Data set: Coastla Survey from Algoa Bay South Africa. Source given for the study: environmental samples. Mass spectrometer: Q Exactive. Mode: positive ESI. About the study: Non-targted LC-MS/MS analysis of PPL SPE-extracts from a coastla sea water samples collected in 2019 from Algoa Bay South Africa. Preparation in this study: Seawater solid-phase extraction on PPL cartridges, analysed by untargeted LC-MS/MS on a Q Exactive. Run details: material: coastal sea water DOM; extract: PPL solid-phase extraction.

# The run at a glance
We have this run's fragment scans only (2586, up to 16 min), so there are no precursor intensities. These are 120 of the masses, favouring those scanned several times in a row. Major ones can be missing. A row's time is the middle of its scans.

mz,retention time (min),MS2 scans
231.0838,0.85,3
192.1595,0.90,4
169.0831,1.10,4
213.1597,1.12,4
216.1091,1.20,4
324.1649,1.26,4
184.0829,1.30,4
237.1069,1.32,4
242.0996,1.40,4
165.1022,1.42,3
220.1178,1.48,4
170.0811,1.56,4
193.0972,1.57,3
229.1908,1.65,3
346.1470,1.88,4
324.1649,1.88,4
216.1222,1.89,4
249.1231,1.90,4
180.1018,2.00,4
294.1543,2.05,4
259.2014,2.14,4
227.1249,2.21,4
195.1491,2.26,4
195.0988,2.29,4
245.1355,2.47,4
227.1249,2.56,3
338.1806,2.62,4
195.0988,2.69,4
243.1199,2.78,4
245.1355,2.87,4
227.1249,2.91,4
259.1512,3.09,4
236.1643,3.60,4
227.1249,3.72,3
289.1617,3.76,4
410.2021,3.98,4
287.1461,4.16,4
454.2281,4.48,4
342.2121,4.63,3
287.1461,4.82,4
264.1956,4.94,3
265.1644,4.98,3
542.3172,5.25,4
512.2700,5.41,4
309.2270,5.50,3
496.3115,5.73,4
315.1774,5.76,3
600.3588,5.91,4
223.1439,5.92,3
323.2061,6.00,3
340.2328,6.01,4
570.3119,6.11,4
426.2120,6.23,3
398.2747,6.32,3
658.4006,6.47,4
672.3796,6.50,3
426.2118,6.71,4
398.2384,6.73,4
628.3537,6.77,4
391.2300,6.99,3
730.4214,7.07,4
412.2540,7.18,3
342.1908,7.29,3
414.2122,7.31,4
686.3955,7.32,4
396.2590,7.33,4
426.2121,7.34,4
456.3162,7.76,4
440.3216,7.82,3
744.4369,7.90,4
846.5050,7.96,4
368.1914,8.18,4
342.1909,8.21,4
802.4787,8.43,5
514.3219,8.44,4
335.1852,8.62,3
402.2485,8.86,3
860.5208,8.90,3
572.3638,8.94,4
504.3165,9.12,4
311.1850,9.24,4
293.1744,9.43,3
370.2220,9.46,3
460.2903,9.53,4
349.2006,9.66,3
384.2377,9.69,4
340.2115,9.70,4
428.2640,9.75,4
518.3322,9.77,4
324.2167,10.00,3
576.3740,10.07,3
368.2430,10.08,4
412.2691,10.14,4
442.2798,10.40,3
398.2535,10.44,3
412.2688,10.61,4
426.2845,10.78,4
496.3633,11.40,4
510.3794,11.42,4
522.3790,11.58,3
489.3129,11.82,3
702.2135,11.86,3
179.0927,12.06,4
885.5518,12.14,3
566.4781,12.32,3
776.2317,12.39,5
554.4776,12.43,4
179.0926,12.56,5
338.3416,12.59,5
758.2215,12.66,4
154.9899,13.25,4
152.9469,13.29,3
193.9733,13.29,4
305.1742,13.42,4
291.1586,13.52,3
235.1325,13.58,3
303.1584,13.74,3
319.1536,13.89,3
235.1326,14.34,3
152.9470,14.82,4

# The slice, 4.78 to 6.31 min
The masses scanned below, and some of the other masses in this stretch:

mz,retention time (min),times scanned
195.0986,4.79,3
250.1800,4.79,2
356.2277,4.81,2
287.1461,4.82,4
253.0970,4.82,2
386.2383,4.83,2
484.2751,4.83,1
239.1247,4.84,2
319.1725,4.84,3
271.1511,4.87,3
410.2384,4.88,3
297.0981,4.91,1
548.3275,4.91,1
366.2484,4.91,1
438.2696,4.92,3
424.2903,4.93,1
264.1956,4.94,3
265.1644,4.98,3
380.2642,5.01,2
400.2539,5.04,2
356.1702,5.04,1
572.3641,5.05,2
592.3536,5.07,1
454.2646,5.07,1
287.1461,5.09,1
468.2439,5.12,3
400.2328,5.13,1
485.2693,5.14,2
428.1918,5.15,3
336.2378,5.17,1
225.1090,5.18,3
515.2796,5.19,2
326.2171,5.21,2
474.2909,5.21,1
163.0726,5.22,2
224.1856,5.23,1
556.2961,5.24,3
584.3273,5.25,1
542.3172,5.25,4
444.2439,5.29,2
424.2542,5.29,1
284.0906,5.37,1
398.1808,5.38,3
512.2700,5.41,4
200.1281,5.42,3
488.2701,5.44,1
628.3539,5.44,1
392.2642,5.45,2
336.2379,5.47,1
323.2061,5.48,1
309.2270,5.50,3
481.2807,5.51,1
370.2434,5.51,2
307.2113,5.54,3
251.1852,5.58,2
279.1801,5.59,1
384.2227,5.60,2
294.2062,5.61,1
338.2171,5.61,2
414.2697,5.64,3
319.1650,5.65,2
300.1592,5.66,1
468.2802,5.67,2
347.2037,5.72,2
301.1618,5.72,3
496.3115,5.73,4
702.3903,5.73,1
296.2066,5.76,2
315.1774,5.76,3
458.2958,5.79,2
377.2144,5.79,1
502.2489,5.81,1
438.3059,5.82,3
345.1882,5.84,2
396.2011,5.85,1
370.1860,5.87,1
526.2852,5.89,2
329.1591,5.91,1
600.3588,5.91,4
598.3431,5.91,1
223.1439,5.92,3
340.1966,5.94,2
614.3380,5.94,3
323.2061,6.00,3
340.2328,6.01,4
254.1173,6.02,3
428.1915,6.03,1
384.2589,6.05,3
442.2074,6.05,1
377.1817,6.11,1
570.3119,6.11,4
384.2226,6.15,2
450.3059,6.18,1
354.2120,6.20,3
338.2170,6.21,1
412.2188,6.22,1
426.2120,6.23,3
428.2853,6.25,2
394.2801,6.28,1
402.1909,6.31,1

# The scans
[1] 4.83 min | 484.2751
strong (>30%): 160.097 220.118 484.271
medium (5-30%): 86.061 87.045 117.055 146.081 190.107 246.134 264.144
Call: Formula candidates: C21H42NO11+, score 0.83. If C21H42NO11+: peaks explained: 264.144 C11H22NO6+, 246.134 C11H20NO5+, 220.118 C9H18NO5+, 190.107 C8H16NO4+, 160.097 C7H14NO3+, 117.055 C5H9O3+, 87.045 C4H7O2+. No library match.

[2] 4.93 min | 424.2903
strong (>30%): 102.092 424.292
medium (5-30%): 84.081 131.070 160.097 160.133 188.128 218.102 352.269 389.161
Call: Formula candidates: C20H42NO8+, score 0.77. If C20H42NO8+: fragment formulas: 352.269 C17H38NO6+, 218.102 C9H16NO5+, 188.128 C9H18NO3+, 160.133 C8H18NO2+, 160.097 C7H14NO3+, 131.070 C6H11O3+. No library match.

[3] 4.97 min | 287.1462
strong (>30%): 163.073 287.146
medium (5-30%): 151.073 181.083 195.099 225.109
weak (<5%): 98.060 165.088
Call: Composition C12H24NaO6+; not identified further. This ion alone may not settle the call.

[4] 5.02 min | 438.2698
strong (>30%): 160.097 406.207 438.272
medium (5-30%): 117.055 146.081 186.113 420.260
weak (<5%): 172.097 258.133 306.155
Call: Precursor loses H2O to 420.260. By mass alone: 172.097 C8H14NO3+, 160.097 C7H14NO3+, 146.081 C6H12NO3+, 117.055 C5H9O3+. Formula: undetermined. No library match.

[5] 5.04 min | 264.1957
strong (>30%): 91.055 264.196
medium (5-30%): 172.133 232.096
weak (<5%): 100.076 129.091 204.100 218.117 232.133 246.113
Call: Tentative composition C16H26NO2+. Estimated probability 0.81.
Peak assignments: 91.055 C7H7+; 100.076 C5H10NO+; 129.091 C7H13O2+; 172.133 C9H18NO2+ loss of C7H8; 264.196 precursor

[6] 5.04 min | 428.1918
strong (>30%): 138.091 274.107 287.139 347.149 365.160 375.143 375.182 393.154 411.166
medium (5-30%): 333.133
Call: Tentative composition C20H30NO9+. A better scan would help confirm this. Estimated probability 0.88.
Peak assignments: 333.133 C18H21O6+; 347.149 C19H23O6+; 365.160 C19H25O7+ loss of CH5NO2; 393.154 C20H25O8+ loss of H2O + NH3; 411.166 C20H27O9+ loss of NH3

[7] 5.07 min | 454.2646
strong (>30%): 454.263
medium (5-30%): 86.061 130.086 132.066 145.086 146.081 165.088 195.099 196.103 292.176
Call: By mass alone: 146.081 C6H12NO3+, 145.086 C7H13O3+, 132.066 C5H10NO3+, 130.086 C6H12NO2+, 86.061 C4H8NO+. Formula: undetermined. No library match.

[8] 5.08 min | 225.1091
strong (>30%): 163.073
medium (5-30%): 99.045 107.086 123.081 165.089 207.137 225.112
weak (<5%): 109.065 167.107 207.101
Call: Tentative composition C10H18NaO4+. This spectrum alone may not be enough to confirm it. Estimated probability 0.69.
Peak assignments: 99.045 C5H7O2+; 107.086 C8H11+; 109.065 C7H9O+; 123.081 C8H11O+; 163.073 C8H12NaO2+ loss of C2H6O2; 165.089 C8H14NaO2+ loss of C2H4O2; 167.107 C10H15O2+; 225.112 precursor

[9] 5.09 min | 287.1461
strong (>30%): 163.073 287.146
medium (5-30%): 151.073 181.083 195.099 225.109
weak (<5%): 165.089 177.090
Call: Tentative composition C12H24NaO6+. This ion alone may not settle the call.

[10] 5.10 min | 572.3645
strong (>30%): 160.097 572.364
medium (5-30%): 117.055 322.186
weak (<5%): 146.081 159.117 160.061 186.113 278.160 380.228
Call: Formula candidates: C26H54NO12+, score 0.84. If C26H54NO12+: assigned ions: 380.228 C17H34NO8+, 322.186 C14H28NO7+, 278.160 C12H24NO6+, 186.113 C9H16NO3+, 160.097 C7H14NO3+, 160.061 C6H10NO4+, 159.117 C12H15+, 146.081 C6H12NO3+, 117.055 C5H9O3+. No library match.

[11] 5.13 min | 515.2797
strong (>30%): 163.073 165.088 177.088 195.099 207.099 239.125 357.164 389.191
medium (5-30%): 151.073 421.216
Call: Formula: undetermined. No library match.

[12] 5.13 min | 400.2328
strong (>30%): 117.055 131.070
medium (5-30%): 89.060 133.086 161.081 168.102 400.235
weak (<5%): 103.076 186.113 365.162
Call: Tentative composition C20H34NO7+. Estimated probability 0.81.
Peak assignments: 89.060 C4H9O2+; 103.076 C5H11O2+; 117.055 C5H9O3+; 131.070 C6H11O3+; 133.086 C6H13O3+; 161.081 C7H13O4+; 168.102 C9H14NO2+; 186.113 C9H16NO3+; 400.235 precursor

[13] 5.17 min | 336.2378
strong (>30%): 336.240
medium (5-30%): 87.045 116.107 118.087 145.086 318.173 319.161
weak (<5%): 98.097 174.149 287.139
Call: Tentative composition C16H34NO6+. This ion alone may not settle the call.

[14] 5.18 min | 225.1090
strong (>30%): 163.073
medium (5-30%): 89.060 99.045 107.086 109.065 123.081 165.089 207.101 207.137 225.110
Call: By mass alone: 99.045 C5H7O2+, 89.060 C4H9O2+. Formula: undetermined. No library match.

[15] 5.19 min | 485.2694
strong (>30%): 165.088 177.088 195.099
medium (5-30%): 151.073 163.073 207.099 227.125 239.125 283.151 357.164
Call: Tentative composition C20H41N2O11+. This ion alone may not settle the call.

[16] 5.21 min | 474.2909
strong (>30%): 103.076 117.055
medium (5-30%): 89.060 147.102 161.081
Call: Tentatively COCCOCCOCCOCCOCCOCCOCCOCCOCC(=O)OC (C20H40O11, [M+NH4]+). Estimated probability 0.68. Likely class: Carboxylic acids and derivatives.
Peak assignments: 89.060 C4H9O2+; 103.076 C5H11O2+; 117.055 C5H9O3+; 147.102 C7H15O3+; 161.081 C7H13O4+
Structure candidates for C20H40O11 [M+NH4]+, most likely first: 68% COCCOCCOCCOCCOCCOCCOCCOCCOCC(=O)OC; 5% COCCOCCOCCOCCOCCOCCOCCOCCOCCC(=O)O; 27% none of these

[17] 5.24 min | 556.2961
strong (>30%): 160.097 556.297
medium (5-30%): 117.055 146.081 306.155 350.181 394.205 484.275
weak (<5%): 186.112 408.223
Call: Formula candidates: C24H46NO13+, score 0.87. If C24H46NO13+: assigned product ions: 484.275 C21H42NO11+, 408.223 C18H34NO9+, 350.181 C15H28NO8+, 306.155 C13H24NO7+, 186.112 C9H16NO3+, 160.097 C7H14NO3+, 117.055 C5H9O3+. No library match.

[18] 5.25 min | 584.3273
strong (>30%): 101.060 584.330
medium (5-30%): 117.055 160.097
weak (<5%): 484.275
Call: By mass alone: 160.097 C7H14NO3+, 117.055 C5H9O3+, 101.060 C5H9O2+. Formula: undetermined. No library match.

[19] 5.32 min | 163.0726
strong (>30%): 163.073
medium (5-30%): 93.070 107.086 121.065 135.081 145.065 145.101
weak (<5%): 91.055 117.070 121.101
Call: Tentative composition C6H7N6+. May be an in-source fragment.

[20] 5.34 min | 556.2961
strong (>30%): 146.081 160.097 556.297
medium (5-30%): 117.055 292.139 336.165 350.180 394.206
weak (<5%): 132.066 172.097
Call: Formula candidates: C24H46NO13+, score 0.88. If C24H46NO13+: assigned ions: 350.180 C15H28NO8+, 336.165 C14H26NO8+, 292.139 C12H22NO7+, 172.097 C8H14NO3+, 160.097 C7H14NO3+, 117.055 C5H9O3+. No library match.

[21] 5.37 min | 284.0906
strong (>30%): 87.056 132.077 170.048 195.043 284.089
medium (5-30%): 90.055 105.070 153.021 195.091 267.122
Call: Formula candidates: C11H15ClN5O2+, score 0.71; C8H18N3O6S+, score 0.15. If right, neutral C11H14ClN5O2, [M+H]+. If C11H15ClN5O2+: fragments: 195.043 C8H8ClN4+, 170.048 C7H9ClN3+, 153.021 C7H6ClN2+, 132.077 C4H10N3O2+, 105.070 C8H9+, 90.055 C3H8NO2+, 87.056 C3H7N2O+. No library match.

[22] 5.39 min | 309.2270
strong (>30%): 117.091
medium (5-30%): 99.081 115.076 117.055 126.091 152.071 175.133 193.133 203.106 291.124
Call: C15H33O6+; most likely C15H32O6 as [M+H]+. No structure assigned. Estimated probability 0.77.
Peak assignments: 99.081 C6H11O+; 115.076 C6H11O2+; 117.055 C5H9O3+; 117.091 C6H13O2+; 175.133 C9H19O3+
Structure candidates for C15H32O6 [M+H]+, most likely first: 15% PPG (5), CC(O)COC(C)COC(C)COC(C)COC(C)CO; 85% none of these

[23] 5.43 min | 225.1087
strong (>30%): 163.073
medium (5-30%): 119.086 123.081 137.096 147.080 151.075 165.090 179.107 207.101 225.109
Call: Tentative composition C10H18NaO4+. This spectrum alone may not be enough to confirm it. Estimated probability 0.68.
Peak assignments: 119.086 C9H11+; 123.081 C8H11O+; 137.096 C9H13O+; 147.080 C10H11O+; 151.075 C9H11O2+; 163.073 C8H12NaO2+ loss of C2H6O2; 225.109 precursor

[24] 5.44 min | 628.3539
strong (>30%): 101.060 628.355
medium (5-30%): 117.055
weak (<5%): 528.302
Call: By mass alone: 117.055 C5H9O3+, 101.060 C5H9O2+. Formula: undetermined. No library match.

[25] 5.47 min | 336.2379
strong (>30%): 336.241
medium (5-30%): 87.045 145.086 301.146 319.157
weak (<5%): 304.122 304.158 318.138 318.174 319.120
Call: By mass alone: 145.086 C7H13O3+. Formula: undetermined. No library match.

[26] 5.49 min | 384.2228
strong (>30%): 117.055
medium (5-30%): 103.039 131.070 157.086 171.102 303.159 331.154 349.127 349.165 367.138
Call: C16H34NO9+; most likely C16H30O9 as [M+NH4]+. No structure assigned. Estimated probability 0.89.
Peak assignments: 103.039 C4H7O3+; 117.055 C5H9O3+; 131.070 C6H11O3+; 157.086 C8H13O3+; 171.102 C9H15O3+

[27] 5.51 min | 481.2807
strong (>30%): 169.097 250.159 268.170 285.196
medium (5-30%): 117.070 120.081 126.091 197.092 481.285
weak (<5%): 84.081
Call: Formula candidates: C27H37N4O4+, score 0.56. If right, neutral C27H36N4O4, [M+H]+. If C27H37N4O4+: assigned ions: 285.196 C18H25N2O+, 268.170 C18H22NO+, 250.159 C18H20N+, 197.092 C9H13N2O3+, 169.097 C8H13N2O2+, 126.091 C7H12NO+, 120.081 C8H10N+, 117.070 C9H9+, 84.081 C5H10N+. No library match.

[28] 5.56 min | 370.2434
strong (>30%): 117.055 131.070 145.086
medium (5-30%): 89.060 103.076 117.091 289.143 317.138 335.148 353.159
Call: C16H36NO8+; most likely C16H32O8 as [M+NH4]+. No structure assigned. Estimated probability 0.87.
Peak assignments: 89.060 C4H9O2+; 103.076 C5H11O2+; 117.055 C5H9O3+; 117.091 C6H13O2+; 131.070 C6H11O3+; 145.086 C7H13O3+

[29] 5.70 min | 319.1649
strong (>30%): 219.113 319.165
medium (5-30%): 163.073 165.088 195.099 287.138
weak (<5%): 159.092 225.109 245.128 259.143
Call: Tentative composition C17H23N2O4+. Estimated probability 0.56.
Peak assignments: 159.092 C10H11N2+; 219.113 C12H15N2O2+; 245.128 C14H17N2O2+ loss of C3H6O2; 319.165 precursor

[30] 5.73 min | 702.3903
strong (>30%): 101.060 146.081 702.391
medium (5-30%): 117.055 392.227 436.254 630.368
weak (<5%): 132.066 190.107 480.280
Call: C31H60NO16+; most likely C31H59NO16 as [M+H]+. No structure assigned. Estimated probability 0.90.
Peak assignments: 101.060 C5H9O2+; 117.055 C5H9O3+; 132.066 C5H10NO3+; 146.081 C6H12NO3+; 190.107 C8H16NO4+; 392.227 C18H34NO8+; 436.254 C20H38NO9+; 480.280 C22H42NO10+; 702.391 precursor

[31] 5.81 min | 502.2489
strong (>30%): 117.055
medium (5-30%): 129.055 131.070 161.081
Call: By mass alone: 161.081 C7H13O4+, 131.070 C6H11O3+, 129.055 C6H9O3+, 117.055 C5H9O3+. Formula: undetermined. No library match.

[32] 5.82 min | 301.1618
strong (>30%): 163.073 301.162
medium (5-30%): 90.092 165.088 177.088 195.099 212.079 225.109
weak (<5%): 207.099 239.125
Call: C11H21N6O4+; most likely C11H20N6O4 as [M+H]+. No structure assigned. A better scan would help confirm this. Estimated probability 0.88.
Peak assignments: 90.092 C4H12NO+; 163.073 C6H7N6+; 165.088 C6H9N6+; 195.099 C7H11N6O+; 207.099 C8H11N6O+; 212.079 C7H10N5O3+ loss of C4H11NO; 225.109 C8H13N6O2+ loss of C3H8O2; 239.125 C9H15N6O2+ loss of C2H6O2; 301.162 precursor
Structure candidates, most likely first: 15% COCNc1nc(N(CO)COC)nc(N(CO)COC)n1 as [M+H-H2O]+; 6% COCNc1nc(NC(C)=O)nc(N(COC)COC)n1 as [M+H]+; 5% COCN(CO)c1nc(NCO)nc(N(COC)COC)n1 as [M+H-H2O]+; 3% COCNc1nc(N(C)COC)nc(N(C=O)COC)n1 as [M+H]+; 71% none of these

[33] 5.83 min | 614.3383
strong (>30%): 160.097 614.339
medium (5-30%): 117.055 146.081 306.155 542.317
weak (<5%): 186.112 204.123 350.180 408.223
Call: Tentative composition C27H52NO14+. Estimated probability 0.64.
Peak assignments: 117.055 C5H9O3+; 146.081 C6H12NO3+; 160.097 C7H14NO3+; 186.112 C9H16NO3+; 204.123 C9H18NO4+; 306.155 C13H24NO7+; 350.180 C15H28NO8+; 408.223 C18H34NO9+; 542.317 C24H48NO12+ loss of C3H4O2; 614.339 precursor

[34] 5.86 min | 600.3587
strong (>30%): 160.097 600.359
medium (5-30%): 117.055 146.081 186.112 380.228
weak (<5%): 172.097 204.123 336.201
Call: Formula candidates: C27H54NO13+, score 0.73; C31H56NO6P2+, score 0.24. If C27H54NO13+: assigned ions: 380.228 C17H34NO8+, 336.201 C15H30NO7+, 204.123 C9H18NO4+, 186.112 C9H16NO3+, 172.097 C8H14NO3+, 160.097 C7H14NO3+, 146.081 C6H12NO3+, 117.055 C5H9O3+. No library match.

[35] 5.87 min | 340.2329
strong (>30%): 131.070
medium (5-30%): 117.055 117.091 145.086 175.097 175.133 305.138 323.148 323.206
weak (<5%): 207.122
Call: C15H34NO7+; most likely C15H30O7 as [M+NH4]+. No structure assigned. Estimated probability 0.96.
Peak assignments: 117.055 C5H9O3+; 117.091 C6H13O2+; 131.070 C6H11O3+; 145.086 C7H13O3+; 175.097 C8H15O4+; 175.133 C9H19O3+; 207.122 C9H19O5+; 323.206 C15H31O7+ loss of NH3

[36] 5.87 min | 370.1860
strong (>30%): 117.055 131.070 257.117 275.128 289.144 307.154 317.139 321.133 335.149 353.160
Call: Composition C18H28NO7+; not identified further. Estimated probability 1.00.
Peak assignments: 117.055 C5H9O3+; 131.070 C6H11O3+; 257.117 C16H17O3+; 275.128 C16H19O4+; 289.144 C17H21O4+; 307.154 C17H23O5+ loss of CH5NO2; 317.139 C18H21O5+ loss of 2 H2O + NH3; 321.133 C17H21O6+; 335.149 C18H23O6+ loss of H2O + NH3; 353.160 C18H25O7+ loss of NH3

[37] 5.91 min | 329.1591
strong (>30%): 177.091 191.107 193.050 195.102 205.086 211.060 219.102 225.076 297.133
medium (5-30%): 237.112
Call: C16H25O7+; most likely C16H24O7 as [M+H]+. No structure assigned. Estimated probability 0.88.
Peak assignments: 177.091 C11H13O2+; 191.107 C12H15O2+; 195.102 C11H15O3+; 211.060 C10H11O5+; 219.102 C13H15O3+; 225.076 C11H13O5+; 237.112 C13H17O4+ loss of C3H8O3; 297.133 C15H21O6+ loss of CH4O

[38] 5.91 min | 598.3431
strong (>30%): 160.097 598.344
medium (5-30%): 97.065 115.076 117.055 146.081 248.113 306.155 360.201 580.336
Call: Tentative composition C27H52NO13+. This ion alone may not settle the call. Estimated probability 0.84.
Peak assignments: 97.065 C6H9O+; 115.076 C6H11O2+; 117.055 C5H9O3+; 146.081 C6H12NO3+; 160.097 C7H14NO3+; 248.113 C10H18NO6+; 306.155 C13H24NO7+; 598.344 precursor

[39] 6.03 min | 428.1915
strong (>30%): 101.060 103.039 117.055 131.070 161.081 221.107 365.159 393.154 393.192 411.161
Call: C20H30NO9+; most likely C20H26O9 as [M+NH4]+. No structure assigned. Estimated probability 0.74.
Peak assignments: 101.060 C5H9O2+; 103.039 C4H7O3+; 117.055 C5H9O3+; 131.070 C6H11O3+; 161.081 C7H13O4+; 365.159 C19H25O7+ loss of CH5NO2

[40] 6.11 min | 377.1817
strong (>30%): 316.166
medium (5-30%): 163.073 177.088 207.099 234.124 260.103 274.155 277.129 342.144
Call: Precursor loses H2O + NH3 to 342.144. Formula candidates: C18H25N4O5+, score 0.46. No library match.

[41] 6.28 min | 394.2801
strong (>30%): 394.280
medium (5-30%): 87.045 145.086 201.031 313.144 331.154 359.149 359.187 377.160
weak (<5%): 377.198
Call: By mass alone: 145.086 C7H13O3+, 87.045 C4H7O2+. Formula: undetermined. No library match.

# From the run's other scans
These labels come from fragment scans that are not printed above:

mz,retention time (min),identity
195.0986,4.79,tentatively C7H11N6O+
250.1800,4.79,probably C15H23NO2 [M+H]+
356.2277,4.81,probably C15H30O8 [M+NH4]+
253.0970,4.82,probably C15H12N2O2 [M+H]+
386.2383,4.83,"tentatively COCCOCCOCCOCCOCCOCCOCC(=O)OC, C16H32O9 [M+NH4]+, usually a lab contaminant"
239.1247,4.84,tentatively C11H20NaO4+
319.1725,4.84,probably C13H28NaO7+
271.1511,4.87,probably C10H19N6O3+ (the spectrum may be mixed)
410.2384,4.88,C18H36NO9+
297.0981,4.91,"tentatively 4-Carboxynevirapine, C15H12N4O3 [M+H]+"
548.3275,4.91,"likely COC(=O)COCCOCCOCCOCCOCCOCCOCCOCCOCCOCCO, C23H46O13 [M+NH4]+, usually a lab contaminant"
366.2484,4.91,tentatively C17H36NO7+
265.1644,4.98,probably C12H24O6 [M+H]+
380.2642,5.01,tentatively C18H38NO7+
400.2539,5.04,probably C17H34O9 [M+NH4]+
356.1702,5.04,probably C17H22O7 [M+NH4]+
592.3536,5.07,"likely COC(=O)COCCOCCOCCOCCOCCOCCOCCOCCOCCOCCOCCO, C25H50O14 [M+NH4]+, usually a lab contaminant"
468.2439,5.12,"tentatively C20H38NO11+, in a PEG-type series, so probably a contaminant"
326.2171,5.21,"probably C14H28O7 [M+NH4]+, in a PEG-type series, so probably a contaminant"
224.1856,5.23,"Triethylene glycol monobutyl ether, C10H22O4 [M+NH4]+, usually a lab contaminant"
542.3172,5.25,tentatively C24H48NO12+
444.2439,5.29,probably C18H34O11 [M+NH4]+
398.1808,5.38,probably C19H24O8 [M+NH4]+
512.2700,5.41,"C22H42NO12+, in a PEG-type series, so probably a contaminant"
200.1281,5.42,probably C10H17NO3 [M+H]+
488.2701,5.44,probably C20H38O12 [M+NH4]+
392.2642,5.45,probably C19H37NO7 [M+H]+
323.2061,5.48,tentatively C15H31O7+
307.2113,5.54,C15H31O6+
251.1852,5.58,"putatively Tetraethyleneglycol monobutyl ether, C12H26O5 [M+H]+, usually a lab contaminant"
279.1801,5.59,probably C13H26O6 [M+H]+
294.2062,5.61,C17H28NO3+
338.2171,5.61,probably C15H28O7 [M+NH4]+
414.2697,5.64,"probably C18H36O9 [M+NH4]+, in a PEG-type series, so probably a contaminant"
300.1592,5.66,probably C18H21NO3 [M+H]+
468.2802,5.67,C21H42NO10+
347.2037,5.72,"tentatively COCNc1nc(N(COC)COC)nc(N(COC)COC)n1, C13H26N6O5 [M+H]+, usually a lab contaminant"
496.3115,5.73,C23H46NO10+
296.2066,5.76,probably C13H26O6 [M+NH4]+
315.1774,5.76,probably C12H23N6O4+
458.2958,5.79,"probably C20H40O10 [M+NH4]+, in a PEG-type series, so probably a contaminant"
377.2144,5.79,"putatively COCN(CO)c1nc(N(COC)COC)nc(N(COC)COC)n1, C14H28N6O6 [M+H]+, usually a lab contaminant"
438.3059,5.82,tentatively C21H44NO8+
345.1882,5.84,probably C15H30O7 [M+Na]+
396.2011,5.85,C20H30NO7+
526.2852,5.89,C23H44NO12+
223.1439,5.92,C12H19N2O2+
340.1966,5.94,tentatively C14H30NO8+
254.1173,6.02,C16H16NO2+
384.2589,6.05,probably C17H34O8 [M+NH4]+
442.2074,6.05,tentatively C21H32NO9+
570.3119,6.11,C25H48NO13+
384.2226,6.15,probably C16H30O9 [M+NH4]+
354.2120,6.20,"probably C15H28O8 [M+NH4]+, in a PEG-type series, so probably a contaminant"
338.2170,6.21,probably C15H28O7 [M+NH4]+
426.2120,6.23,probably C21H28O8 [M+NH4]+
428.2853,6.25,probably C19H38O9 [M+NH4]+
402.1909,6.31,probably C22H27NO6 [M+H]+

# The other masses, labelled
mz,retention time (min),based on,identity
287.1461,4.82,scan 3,probably C12H24NaO6+
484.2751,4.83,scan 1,unknown
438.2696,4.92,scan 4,unknown
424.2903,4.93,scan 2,unknown
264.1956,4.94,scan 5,tentatively C16H26NO2+
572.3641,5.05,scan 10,unknown
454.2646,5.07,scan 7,unknown
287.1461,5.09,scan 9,tentatively C12H24NaO6+
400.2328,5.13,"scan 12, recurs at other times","tentatively C20H34NO7+ (perhaps background, or a peak's tail)"
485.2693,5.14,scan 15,tentatively C20H41N2O11+
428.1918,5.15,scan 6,tentatively C20H30NO9+
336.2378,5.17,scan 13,tentatively C16H34NO6+
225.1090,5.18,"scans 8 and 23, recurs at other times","tentatively C10H18NaO4+ (perhaps background, or a peak's tail)"
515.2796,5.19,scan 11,unknown
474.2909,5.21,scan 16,"tentatively COCCOCCOCCOCCOCCOCCOCCOCCOCC(=O)OC, C20H40O11 [M+NH4]+, usually a lab contaminant"
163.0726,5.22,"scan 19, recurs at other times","tentatively C6H7N6+ (perhaps background, or a peak's tail)"
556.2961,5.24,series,"probably an ethoxylated polymer, one of a series with steps of C2H4O"
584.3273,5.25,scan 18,unknown
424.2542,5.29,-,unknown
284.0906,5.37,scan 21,unknown
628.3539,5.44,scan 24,unknown
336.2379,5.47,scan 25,unknown
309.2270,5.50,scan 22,probably C15H32O6 [M+H]+
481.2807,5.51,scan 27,unknown
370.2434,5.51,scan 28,"probably C16H32O8 [M+NH4]+, in a PEG-type series, so probably a contaminant"
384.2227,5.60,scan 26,probably C16H30O9 [M+NH4]+
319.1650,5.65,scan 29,tentatively C17H23N2O4+
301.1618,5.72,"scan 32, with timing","probably C11H20N6O4 [M+H]+, though it may just be [M+Na]+ of the molecule that gives 296.2066 (C13H26O6)"
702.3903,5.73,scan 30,probably C31H59NO16 [M+H]+
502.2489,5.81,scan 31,unknown
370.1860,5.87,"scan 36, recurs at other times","C18H28NO7+ (perhaps background, or a peak's tail)"
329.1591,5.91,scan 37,probably C16H24O7 [M+H]+
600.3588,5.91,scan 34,unknown
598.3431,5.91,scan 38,tentatively C27H52NO13+
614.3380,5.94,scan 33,tentatively C27H52NO14+
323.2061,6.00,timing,probably [M+H]+ of the molecule that gives 340.2328 (C15H30O7)
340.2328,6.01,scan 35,probably C15H30O7 [M+NH4]+
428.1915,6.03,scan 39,probably C20H26O9 [M+NH4]+
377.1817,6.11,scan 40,unknown
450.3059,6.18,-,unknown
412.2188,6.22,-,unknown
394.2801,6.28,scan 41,unknown

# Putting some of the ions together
- At 6.01 min, 2 masses probably come from one molecule, C15H30O7: 340.2328 [M+NH4]+ and 323.2061 [M+H]+.